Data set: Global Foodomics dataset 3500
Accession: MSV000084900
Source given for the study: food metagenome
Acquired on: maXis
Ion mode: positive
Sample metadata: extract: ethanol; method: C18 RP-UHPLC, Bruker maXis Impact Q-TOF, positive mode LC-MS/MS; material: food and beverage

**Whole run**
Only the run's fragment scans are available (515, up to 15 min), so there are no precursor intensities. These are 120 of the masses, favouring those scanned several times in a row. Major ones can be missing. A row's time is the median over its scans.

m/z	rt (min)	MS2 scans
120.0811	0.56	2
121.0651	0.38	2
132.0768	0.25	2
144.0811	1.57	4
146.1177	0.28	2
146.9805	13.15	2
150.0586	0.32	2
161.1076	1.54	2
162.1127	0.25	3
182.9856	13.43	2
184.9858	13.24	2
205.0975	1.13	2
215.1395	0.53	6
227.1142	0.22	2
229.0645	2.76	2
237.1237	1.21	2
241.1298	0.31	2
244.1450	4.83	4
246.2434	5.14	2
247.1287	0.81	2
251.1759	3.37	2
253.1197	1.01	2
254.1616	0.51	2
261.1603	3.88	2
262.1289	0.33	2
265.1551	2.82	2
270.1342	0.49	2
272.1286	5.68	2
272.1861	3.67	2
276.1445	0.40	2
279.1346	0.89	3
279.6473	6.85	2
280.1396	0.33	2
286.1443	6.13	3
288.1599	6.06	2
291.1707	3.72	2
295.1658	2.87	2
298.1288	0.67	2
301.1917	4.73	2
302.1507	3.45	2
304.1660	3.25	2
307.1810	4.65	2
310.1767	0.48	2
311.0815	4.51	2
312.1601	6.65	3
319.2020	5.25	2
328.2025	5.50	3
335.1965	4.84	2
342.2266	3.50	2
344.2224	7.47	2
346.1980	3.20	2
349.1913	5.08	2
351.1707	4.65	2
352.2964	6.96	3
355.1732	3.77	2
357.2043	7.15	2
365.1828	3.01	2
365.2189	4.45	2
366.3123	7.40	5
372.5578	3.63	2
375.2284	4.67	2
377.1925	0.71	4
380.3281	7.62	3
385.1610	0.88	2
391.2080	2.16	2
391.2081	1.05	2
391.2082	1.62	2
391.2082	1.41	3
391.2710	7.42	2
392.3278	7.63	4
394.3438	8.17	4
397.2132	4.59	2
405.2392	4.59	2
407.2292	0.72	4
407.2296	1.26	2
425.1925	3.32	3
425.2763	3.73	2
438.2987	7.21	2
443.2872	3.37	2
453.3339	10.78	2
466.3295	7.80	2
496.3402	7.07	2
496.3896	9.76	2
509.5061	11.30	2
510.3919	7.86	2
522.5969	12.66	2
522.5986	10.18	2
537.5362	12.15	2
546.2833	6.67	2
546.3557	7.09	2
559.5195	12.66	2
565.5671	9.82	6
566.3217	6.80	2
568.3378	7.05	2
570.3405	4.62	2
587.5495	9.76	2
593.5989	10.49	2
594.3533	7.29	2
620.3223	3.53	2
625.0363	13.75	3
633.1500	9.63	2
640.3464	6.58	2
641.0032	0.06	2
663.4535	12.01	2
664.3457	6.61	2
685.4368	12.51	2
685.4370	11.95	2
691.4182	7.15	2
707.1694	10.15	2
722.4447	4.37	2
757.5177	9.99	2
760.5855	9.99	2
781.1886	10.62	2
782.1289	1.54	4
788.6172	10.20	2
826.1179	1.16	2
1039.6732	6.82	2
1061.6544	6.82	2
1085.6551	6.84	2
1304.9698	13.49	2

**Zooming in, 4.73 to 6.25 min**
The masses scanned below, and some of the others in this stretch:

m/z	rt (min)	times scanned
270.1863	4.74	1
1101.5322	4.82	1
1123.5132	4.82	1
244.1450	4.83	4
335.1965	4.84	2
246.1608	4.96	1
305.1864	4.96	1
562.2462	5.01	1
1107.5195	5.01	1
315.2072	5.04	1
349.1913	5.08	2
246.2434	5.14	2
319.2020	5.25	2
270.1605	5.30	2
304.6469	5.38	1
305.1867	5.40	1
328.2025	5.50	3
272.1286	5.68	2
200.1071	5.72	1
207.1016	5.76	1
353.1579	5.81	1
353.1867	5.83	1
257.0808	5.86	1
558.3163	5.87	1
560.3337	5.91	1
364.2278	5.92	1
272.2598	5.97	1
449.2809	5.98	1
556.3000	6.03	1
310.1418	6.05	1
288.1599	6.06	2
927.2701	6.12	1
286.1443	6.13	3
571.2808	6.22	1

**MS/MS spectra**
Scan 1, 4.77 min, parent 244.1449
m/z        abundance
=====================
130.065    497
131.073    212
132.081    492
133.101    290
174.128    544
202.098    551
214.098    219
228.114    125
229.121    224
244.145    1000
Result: C14H18N3O+; most likely C14H17N3O as [M+H]+. No structure assigned.
Assigned peaks:
130.065: C9H8N+ loss of C5H10N2O
131.073: C9H9N+•
132.081: C9H10N+ loss of C5H8N2O
133.101: C10H13+ loss of C4H5N3O
174.128: C12H16N+ loss of C2H2N2O
202.098: C11H12N3O+ loss of C3H6
214.098: C12H12N3O+ loss of C2H6
228.114: C13H14N3O+ loss of CH4
229.121: C13H15N3O+•
244.145: C14H18N3O+ (precursor)
Structure candidates for C14H17N3O [M+H]+, most likely first:
CC(C)c1ccc(C=C2C(=O)N=C(N)N2C)cc1: 15%
other: 85%

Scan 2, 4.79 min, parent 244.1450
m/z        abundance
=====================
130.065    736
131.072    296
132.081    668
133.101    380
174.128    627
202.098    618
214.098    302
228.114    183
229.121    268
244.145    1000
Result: C14H18N3O+; most likely C14H17N3O as [M+H]+. No structure assigned.
Assigned peaks:
130.065: C9H8N+ loss of C5H10N2O
131.072: C9H9N+•
132.081: C9H10N+ loss of C5H8N2O
133.101: C10H13+ loss of C4H5N3O
174.128: C12H16N+ loss of C2H2N2O
202.098: C11H12N3O+ loss of C3H6
214.098: C12H12N3O+ loss of C2H6
228.114: C13H14N3O+ loss of CH4
229.121: C13H15N3O+•
244.145: C14H18N3O+ (precursor)
Structure candidates for C14H17N3O [M+H]+, most likely first:
CC(C)c1ccc(C=C2C(=O)N=C(N)N2C)cc1: 15%
other: 85%

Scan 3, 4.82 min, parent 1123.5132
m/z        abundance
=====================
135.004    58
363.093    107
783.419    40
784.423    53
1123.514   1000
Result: C50H84NaO26+; most likely C50H84O26 as [M+Na]+. No structure assigned. A better scan would help confirm this.
Assigned peaks:
363.093: C14H19O11+
783.419: C40H63O15+
1123.514: C50H84NaO26+ (precursor)
Structure candidates for C50H84O26 [M+Na]+, most likely first:
Capsianoside III, C=CC(C)(CCC=C(C)CCC=C(C)CCC=C(C)COC1OC(CO)C(O)C(O)C1OC1OC(COC2OC(C)C(O)C(O)C2O)C(O)C(O)C1O)OC1OC(CO)C(O)C(O)C1OC1OC(CO)C(O)C(O)C1O: 20%
C=CC(C)(CCC=C(C)CCC=C(C)CCC=C(C)COC1OC(COC2OC(C)C(O)C(O)C2O)C(O)C(O)C1OC1OC(CO)C(O)C(O)C1O)OC1OC(CO)C(O)C(O)C1OC1OC(CO)C(O)C(O)C1O: 12%
C=CC(C)(CCC=C(C)CCC=C(C)C(O)CC=C(C)COC1OC(COC2OC(C)C(O)C(O)C2O)C(OC2OC(C)C(O)C(O)C2O)C(O)C1O)OC1OC(CO)C(O)C(O)C1OC1OC(CO)C(O)C(O)C1O: 11%
C=CC(C)(CCC=C(C)CCC=C(C)CCC=C(C)COC1OC(COC2OC(C)C(O)C(O)C2O)C(O)C(O)C1OC1OC(CO)C(O)C(O)C1O)OC1OC(CO)C(OC2OC(CO)C(O)C(O)C2O)C(O)C1O: 3%
other: 54%

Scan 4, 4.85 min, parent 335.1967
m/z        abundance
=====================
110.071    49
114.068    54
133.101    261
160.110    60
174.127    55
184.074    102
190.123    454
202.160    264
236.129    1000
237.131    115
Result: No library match. Tentative formulas, best first: C18H27N2O4+ 0.86. Top candidate: [M+H]+ of C18H26N2O4. Assuming C18H27N2O4+: peaks explained: 236.129 C13H18NO3+, 202.160 C14H20N+, 190.123 C12H16NO+, 133.101 C10H13+.

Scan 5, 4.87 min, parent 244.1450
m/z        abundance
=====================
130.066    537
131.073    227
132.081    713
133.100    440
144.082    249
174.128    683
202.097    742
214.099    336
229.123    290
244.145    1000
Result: C14H18N3O+; most likely C14H17N3O as [M+H]+. No structure assigned.
Assigned peaks:
132.081: C9H10N+ loss of C5H8N2O
133.100: C10H13+ loss of C4H5N3O
144.082: C10H10N+ loss of C4H8N2O
174.128: C12H16N+ loss of C2H2N2O
202.097: C11H12N3O+ loss of C3H6
244.145: C14H18N3O+ (precursor)
Structure candidates for C14H17N3O [M+H]+, most likely first:
CC(C)c1ccc(C=C2C(=O)N=C(N)N2C)cc1: 14%
other: 86%

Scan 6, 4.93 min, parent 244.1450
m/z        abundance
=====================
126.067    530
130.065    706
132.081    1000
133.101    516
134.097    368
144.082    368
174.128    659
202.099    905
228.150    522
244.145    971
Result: C14H18N3O+; most likely C14H17N3O as [M+H]+. No structure assigned.
Assigned peaks:
126.067: C5H8N3O+ loss of C9H10
130.065: C9H8N+ loss of C5H10N2O
132.081: C9H10N+ loss of C5H8N2O
133.101: C10H13+ loss of C4H5N3O
134.097: C9H12N+ loss of C5H6N2O
144.082: C10H10N+ loss of C4H8N2O
174.128: C12H16N+ loss of C2H2N2O
202.099: C11H12N3O+ loss of C3H6
244.145: C14H18N3O+ (precursor)
Structure candidates for C14H17N3O [M+H]+, most likely first:
CC(C)c1ccc(C=C2C(=O)N=C(N)N2C)cc1: 14%
other: 86%

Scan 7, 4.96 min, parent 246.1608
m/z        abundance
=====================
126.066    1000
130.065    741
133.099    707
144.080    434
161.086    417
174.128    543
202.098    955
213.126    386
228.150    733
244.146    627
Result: Tentative composition C14H20N3O+.
Assigned peaks:
126.066: C5H8N3O+ loss of C9H12
130.065: C9H8N+ loss of C5H12N2O
144.080: C10H10N+ loss of C4H10N2O
174.128: C12H16N+ loss of C2H4N2O
202.098: C11H12N3O+ loss of C3H8
228.150: C14H18N3+ loss of H2O

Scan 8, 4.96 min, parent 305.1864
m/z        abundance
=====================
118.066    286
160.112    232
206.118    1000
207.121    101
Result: C17H25N2O3+; most likely C17H24N2O3 as [M+H]+. No structure assigned.
Assigned peaks:
118.066: C8H8N+ loss of C9H17NO3
160.112: C11H14N+ loss of C6H11NO3
206.118: C12H16NO2+ loss of C5H9NO

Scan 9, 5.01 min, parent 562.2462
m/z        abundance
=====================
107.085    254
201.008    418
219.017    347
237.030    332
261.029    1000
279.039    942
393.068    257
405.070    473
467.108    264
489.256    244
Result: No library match. No confident formula.

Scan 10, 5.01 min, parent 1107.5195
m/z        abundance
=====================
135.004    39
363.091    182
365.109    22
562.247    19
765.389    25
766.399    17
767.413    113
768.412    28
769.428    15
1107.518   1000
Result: Tentatively Capsianoside ii, C=CC(C)(CCC=C(C)CCC=C(C)CCC=C(C)COC1OC(C)C(O)C(OC2OC(COC3OC(C)C(O)C(O)C3O)C(O)C(O)C2O)C1O)OC1OC(CO)C(O)C(O)C1OC1OC(CO)C(O)C(O)C1O or a related isomer (C50H84O25, [M+Na]+). A better scan would help confirm this.
Assigned peaks:
363.091: C12H20NaO11+
365.109: C14H21O11+
765.389: C34H62NaO17+
1107.518: C50H84NaO25+ (precursor)

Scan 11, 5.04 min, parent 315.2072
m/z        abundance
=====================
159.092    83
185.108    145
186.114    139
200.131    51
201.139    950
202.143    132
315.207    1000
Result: Composition C19H27N2O2+; not identified further.
Assigned peaks:
159.092: C10H11N2+ loss of C9H16O2
185.108: C12H13N2+ loss of C7H14O2
201.139: C13H17N2+ loss of C6H10O2
315.207: C19H27N2O2+ (precursor)

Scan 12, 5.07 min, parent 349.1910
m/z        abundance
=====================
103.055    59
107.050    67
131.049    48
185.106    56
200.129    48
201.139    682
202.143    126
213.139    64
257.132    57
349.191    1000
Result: Tentative composition C22H25N2O2+.
Assigned peaks:
103.055: C8H7+
107.050: C7H7O+
131.049: C9H7O+
201.139: C13H17N2+ loss of C9H8O2
213.139: C14H17N2+ loss of C8H8O2
349.191: C22H25N2O2+ (precursor)

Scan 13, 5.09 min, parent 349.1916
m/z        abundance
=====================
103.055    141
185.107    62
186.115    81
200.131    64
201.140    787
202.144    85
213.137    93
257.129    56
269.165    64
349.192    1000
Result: Tentative composition C22H25N2O2+.
Assigned peaks:
103.055: C8H7+
185.107: C12H13N2+ loss of C10H12O2
186.115: C12H14N2+•
201.140: C13H17N2+ loss of C9H8O2
257.129: C15H17N2O2+ loss of C7H8
269.165: C17H21N2O+ loss of C5H4O
349.192: C22H25N2O2+ (precursor)

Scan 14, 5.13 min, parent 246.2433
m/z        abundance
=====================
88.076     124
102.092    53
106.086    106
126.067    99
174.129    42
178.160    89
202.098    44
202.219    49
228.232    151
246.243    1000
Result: Composition C14H32NO2+; not identified further.

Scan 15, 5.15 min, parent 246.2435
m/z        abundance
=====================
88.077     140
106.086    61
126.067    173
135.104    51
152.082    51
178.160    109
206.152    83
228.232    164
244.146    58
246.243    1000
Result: Tentative composition C14H32NO2+.

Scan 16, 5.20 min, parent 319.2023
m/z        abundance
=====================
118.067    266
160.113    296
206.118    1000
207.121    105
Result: C18H27N2O3+; most likely C18H26N2O3 as [M+H]+. No structure assigned.
Assigned peaks:
160.113: C11H14N+ loss of C7H13NO3
206.118: C12H16NO2+ loss of C6H11NO
Structure candidates for C18H26N2O3 [M+H]+, most likely first:
CC(C)CC1NC(C)(C)N(C(Cc2ccccc2)C(=O)O)C1=O (in silico): 10%
other: 90%

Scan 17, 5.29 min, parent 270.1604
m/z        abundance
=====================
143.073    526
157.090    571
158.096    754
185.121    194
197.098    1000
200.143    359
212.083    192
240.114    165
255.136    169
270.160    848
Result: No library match. No confident formula. By mass alone: 158.096 C11H12N+.

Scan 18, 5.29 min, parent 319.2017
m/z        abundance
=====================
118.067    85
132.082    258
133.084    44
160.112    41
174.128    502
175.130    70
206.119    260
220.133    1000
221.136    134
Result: Tentative composition C18H27N2O3+.
Assigned peaks:
132.082: C9H10N+ loss of C9H17NO3
160.112: C11H14N+ loss of C7H13NO3
174.128: C12H16N+ loss of C6H11NO3
206.119: C12H16NO2+ loss of C6H11NO
220.133: C13H18NO2+ loss of C5H9NO

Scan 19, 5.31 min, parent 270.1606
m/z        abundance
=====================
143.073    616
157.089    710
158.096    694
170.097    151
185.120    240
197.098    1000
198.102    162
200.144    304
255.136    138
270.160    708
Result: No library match. No confident formula. By mass alone: 170.097 C12H12N+.

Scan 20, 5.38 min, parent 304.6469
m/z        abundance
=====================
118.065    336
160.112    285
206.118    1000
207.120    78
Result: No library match. No confident formula.

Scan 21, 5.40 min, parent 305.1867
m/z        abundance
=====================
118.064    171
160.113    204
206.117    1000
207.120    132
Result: C17H25N2O3+; most likely C17H24N2O3 as [M+H]+. No structure assigned.
Assigned peaks:
118.064: C8H8N+ loss of C9H17NO3
160.113: C11H14N+ loss of C6H11NO3
206.117: C12H16NO2+ loss of C5H9NO

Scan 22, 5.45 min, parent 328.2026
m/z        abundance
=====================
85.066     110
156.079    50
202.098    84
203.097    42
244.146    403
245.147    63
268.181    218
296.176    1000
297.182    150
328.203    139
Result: Tentative composition C19H26N3O2+.
Assigned peaks:
85.066: C5H9O+
202.098: C11H12N3O+ loss of C8H14O
244.146: C16H20O2+•
268.181: C17H22N3+ loss of C2H4O2
296.176: C18H22N3O+ loss of CH4O
328.203: C19H26N3O2+ (precursor)

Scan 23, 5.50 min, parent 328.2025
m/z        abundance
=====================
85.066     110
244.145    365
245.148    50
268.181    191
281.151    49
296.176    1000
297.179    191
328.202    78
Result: Tentative composition C19H26N3O2+.
Assigned peaks:
85.066: C5H9O+
244.145: C14H18N3O+ loss of C5H8O
268.181: C17H22N3+ loss of C2H4O2
296.176: C18H22N3O+ loss of CH4O
328.202: C19H26N3O2+ (precursor)

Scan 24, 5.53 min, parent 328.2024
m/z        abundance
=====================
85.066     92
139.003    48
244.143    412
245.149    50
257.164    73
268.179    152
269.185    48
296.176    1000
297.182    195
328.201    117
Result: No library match. No confident formula. Mass differences fit CH4O to 296.176. By mass alone: 85.066 C5H9O+.

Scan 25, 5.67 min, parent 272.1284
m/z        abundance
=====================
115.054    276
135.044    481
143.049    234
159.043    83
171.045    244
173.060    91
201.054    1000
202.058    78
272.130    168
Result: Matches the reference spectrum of Piperyline. Formula C16H17NO3, ion [M+H]+, structure O=C(C=CC=Cc1ccc2c(c1)OCO2)N1CCCC1.
Assigned peaks:
115.054: C9H7+ loss of C7H11NO3
135.044: C8H7O2+ loss of C8H11NO
143.049: C10H7O+ loss of C6H11NO2
171.045: C11H7O2+ loss of C5H11NO
173.060: C11H9O2+ loss of C5H9NO
201.054: C12H9O3+ loss of C4H9N
272.130: C16H18NO3+ (precursor)

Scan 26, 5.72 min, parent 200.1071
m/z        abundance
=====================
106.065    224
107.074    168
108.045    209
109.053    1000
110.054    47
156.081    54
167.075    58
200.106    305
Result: Tentatively 3-(4-methylanilino)phenol, Cc1ccc(Nc2cccc(O)c2)cc1 or a related isomer (C13H13NO, [M+H]+). Likely class: Benzene and substituted derivatives.
Assigned peaks:
106.065: C7H8N+ loss of C6H6O
107.074: C7H9N+•
108.045: C6H6NO+ loss of C7H8
109.053: C6H7NO+•
156.081: C11H10N+ loss of C2H4O
200.106: C13H14NO+ (precursor)

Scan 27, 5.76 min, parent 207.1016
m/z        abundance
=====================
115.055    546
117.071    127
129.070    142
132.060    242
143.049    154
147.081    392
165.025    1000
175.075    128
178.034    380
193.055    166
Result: Composition C12H15O3+; not identified further. A better scan would help confirm this. Much of the strong signal is not assigned to this ion.

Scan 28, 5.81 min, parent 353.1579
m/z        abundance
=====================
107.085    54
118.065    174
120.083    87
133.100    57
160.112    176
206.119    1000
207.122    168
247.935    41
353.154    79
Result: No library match. No confident formula. By mass alone: 160.112 C11H14N+, 118.065 C8H8N+.

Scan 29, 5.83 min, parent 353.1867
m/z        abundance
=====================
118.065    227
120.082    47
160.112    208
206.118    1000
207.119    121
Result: C21H25N2O3+; most likely C21H24N2O3 as [M+H]+. No structure assigned.
Assigned peaks:
118.065: C8H8N+
120.082: C8H10N+
160.112: C11H14N+ loss of C10H11NO3
206.118: C12H16NO2+ loss of C9H9NO
Structure candidates for C21H24N2O3 [M+H]+, most likely first:
NC(Cc1ccccc1)C(=O)N1CCC(C(=O)O)(c2ccccc2)CC1 (in silico): 14%
CC1(C)NC(Cc2ccccc2)C(=O)N1C(Cc1ccccc1)C(=O)O: 4%
other: 82%

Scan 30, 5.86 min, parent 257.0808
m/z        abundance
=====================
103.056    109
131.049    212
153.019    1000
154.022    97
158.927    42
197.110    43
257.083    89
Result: Putatively Pinocembrin (C15H12O4, [M+H]+): c1ccccc1C1CC(=O)c2c(O)cc(O)cc2O1.
Assigned peaks:
131.049: C9H7O+ loss of C6H6O3
153.019: C7H5O4+ loss of C8H8
257.083: C15H13O4+ (precursor)

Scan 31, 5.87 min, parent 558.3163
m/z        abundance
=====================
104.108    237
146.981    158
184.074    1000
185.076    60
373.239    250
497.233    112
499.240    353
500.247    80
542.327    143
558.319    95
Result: Composition C26H50NNaO8P+; not identified further.
Assigned peaks:
104.108: C5H14NO+
373.239: C23H33O4+
558.319: C26H50NNaO8P+ (precursor)

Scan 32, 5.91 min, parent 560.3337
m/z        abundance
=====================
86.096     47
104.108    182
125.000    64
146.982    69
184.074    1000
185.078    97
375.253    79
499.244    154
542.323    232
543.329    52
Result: C28H51NO8P+; most likely C28H50NO8P as [M+H]+. No structure assigned. Likely class: Glycerophospholipids.
Assigned peaks:
104.108: C5H14NO+
125.000: C2H6O4P+
184.074: C5H15NO4P+
375.253: C23H35O4+
542.323: C28H49NO7P+ loss of H2O

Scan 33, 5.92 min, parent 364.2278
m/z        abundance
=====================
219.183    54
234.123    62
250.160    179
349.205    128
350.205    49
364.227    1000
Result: Composition C24H30NO2+; not identified further.
Assigned peaks:
250.160: C18H20N+ loss of C6H10O2
349.205: C23H27NO2+•
364.227: C24H30NO2+ (precursor)

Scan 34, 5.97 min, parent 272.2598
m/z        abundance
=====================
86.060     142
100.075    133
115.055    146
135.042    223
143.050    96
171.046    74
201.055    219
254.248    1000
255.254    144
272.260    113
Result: C16H34NO2+; most likely C16H33NO2 as [M+H]+. No structure assigned.
Assigned peaks:
86.060: C4H8NO+ loss of C12H26O
100.075: C5H10NO+ loss of C11H24O
254.248: C16H32NO+ loss of H2O
272.260: C16H34NO2+ (precursor)
Structure candidates for C16H33NO2 [M+H]+, most likely first:
CCCCCCCCCCCCN1CCOC(O)C1 (in silico): 11%
other: 89%

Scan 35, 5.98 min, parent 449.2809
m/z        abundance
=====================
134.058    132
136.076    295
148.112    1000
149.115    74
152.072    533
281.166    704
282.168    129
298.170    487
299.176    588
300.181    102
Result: Tentative composition C28H37N2O3+.
Assigned peaks:
136.076: C8H10NO+
148.112: C10H14N+
281.166: C18H21N2O+ loss of C10H16O2
299.176: C18H23N2O2+ loss of C10H14O

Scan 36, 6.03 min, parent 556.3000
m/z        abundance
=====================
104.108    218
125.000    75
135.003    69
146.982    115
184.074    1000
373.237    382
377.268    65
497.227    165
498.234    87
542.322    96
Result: Composition C26H48NNaO8P+; not identified further.
Assigned peaks:
104.108: C5H14NO+
146.982: C2H5NaO4P+
497.227: C23H39NaO8P+ loss of C3H9N

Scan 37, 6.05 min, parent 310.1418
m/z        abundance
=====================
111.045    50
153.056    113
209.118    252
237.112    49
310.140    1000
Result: Tentative composition C17H21NNaO3+. A better scan would help confirm this.
Assigned peaks:
111.045: C6H7O2+ loss of C11H14NNaO
153.056: C8H9O3+ loss of C9H12NNa
209.118: C12H17O3+ loss of C5H4NNa
237.112: C14H16NNaO+•
310.140: C17H21NNaO3+ (precursor)

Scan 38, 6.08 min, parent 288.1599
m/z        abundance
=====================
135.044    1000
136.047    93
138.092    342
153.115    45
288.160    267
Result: [M+H]+, C17H21NO3, O=C(C=CCCc1ccc2c(c1)OCO2)N1CCCCC1, Piperanine [level 2].
Assigned peaks:
135.044: C8H7O2+ methylenedioxybenzyl or methoxybenzoyl
138.092: C8H12NO+ loss of C9H10O2
288.160: C17H22NO3+ (precursor)

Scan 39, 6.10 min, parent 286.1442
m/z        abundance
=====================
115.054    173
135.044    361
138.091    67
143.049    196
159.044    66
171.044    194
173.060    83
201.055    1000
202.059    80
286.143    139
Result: [M+H]+, C17H19NO3, O=C(C=CC=Cc1ccc2c(c1)OCO2)N1CCCCC1, Piperine [level 2].
Assigned peaks:
115.054: C9H7+ loss of C8H13NO3
135.044: C8H7O2+ loss of C9H13NO
143.049: C10H7O+ loss of C7H13NO2
159.044: C10H7O2+ loss of C7H13NO
171.044: C11H7O2+ loss of C6H13NO
173.060: C11H9O2+ loss of C6H11NO
201.055: C12H9O3+ loss of C5H11N
286.143: C17H20NO3+ (precursor)

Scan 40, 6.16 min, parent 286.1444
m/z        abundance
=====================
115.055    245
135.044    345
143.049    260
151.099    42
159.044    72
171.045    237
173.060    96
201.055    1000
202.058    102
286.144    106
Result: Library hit: Piperine; C17H19NO3; [M+H]+; O1COc2cc(C=CC=CC(=O)N3CCCCC3)ccc21.
Assigned peaks:
115.055: C9H7+ loss of C8H13NO3
135.044: C8H7O2+ loss of C9H13NO
143.049: C10H7O+ loss of C7H13NO2
159.044: C10H7O2+ loss of C7H13NO
171.045: C11H7O2+ loss of C6H13NO
173.060: C11H9O2+ loss of C6H11NO
201.055: C12H9O3+ loss of C5H11N
286.144: C17H20NO3+ (precursor)

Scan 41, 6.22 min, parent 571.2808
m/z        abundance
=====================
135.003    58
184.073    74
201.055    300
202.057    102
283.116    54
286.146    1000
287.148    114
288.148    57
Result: Composition C34H39N2O6+; not identified further.
Assigned peaks:
135.003: C2H3N2O5+
201.055: C12H9O3+
286.146: C20H18N2+•

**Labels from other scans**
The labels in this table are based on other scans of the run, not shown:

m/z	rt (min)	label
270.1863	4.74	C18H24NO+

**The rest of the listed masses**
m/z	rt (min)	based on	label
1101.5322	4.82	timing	probably [M+H]+ of the molecule that gives 1123.5132 (C50H84O26)
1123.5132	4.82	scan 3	probably C50H84O26 [M+Na]+
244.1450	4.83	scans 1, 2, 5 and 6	probably C14H17N3O [M+H]+
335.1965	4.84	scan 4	no label
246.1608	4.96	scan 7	tentatively C14H20N3O+
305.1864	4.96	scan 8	probably C17H24N2O3 [M+H]+
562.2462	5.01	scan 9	no label
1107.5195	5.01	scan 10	tentatively Capsianoside ii or an isomer, C50H84O25 [M+Na]+
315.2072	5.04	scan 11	C19H27N2O2+
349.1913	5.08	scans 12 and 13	tentatively C22H25N2O2+
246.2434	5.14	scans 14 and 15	probably C14H32NO2+
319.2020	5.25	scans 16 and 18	probably C18H26N2O3 [M+H]+
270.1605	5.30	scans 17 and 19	no label
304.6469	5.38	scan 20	no label
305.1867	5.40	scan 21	probably C17H24N2O3 [M+H]+
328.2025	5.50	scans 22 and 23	tentatively C19H26N3O2+
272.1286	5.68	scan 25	putatively Piperyline, C16H17NO3 [M+H]+
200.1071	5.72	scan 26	tentatively 3-(4-methylanilino)phenol or an isomer, C13H13NO [M+H]+
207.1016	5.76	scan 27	probably C12H15O3+ (the spectrum may be mixed)
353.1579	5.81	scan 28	no label
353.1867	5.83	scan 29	probably C21H24N2O3 [M+H]+
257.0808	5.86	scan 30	putatively Pinocembrin, C15H12O4 [M+H]+
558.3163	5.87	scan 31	C26H50NNaO8P+
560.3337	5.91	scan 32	probably C28H50NO8P [M+H]+
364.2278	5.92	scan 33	C24H30NO2+
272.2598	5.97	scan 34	probably C16H33NO2 [M+H]+
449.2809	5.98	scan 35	tentatively C28H37N2O3+
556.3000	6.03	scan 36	C26H48NNaO8P+
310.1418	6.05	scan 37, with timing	probably [M+Na]+ of the molecule that gives 288.1599 (putatively Piperanine)
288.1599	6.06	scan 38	putatively Piperanine, C17H21NO3 [M+H]+
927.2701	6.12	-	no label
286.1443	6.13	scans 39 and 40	putatively Piperine, C17H19NO3 [M+H]+
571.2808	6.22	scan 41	C34H39N2O6+

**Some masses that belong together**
- At 4.82 min, 2 masses probably come from one molecule, C50H84O26: 1123.5132 [M+Na]+ and 1101.5322 [M+H]+.
- At 6.06 min, 2 masses probably come from one molecule, putatively Piperanine (C17H21NO3): 288.1599 [M+H]+ and 310.1418 [M+Na]+.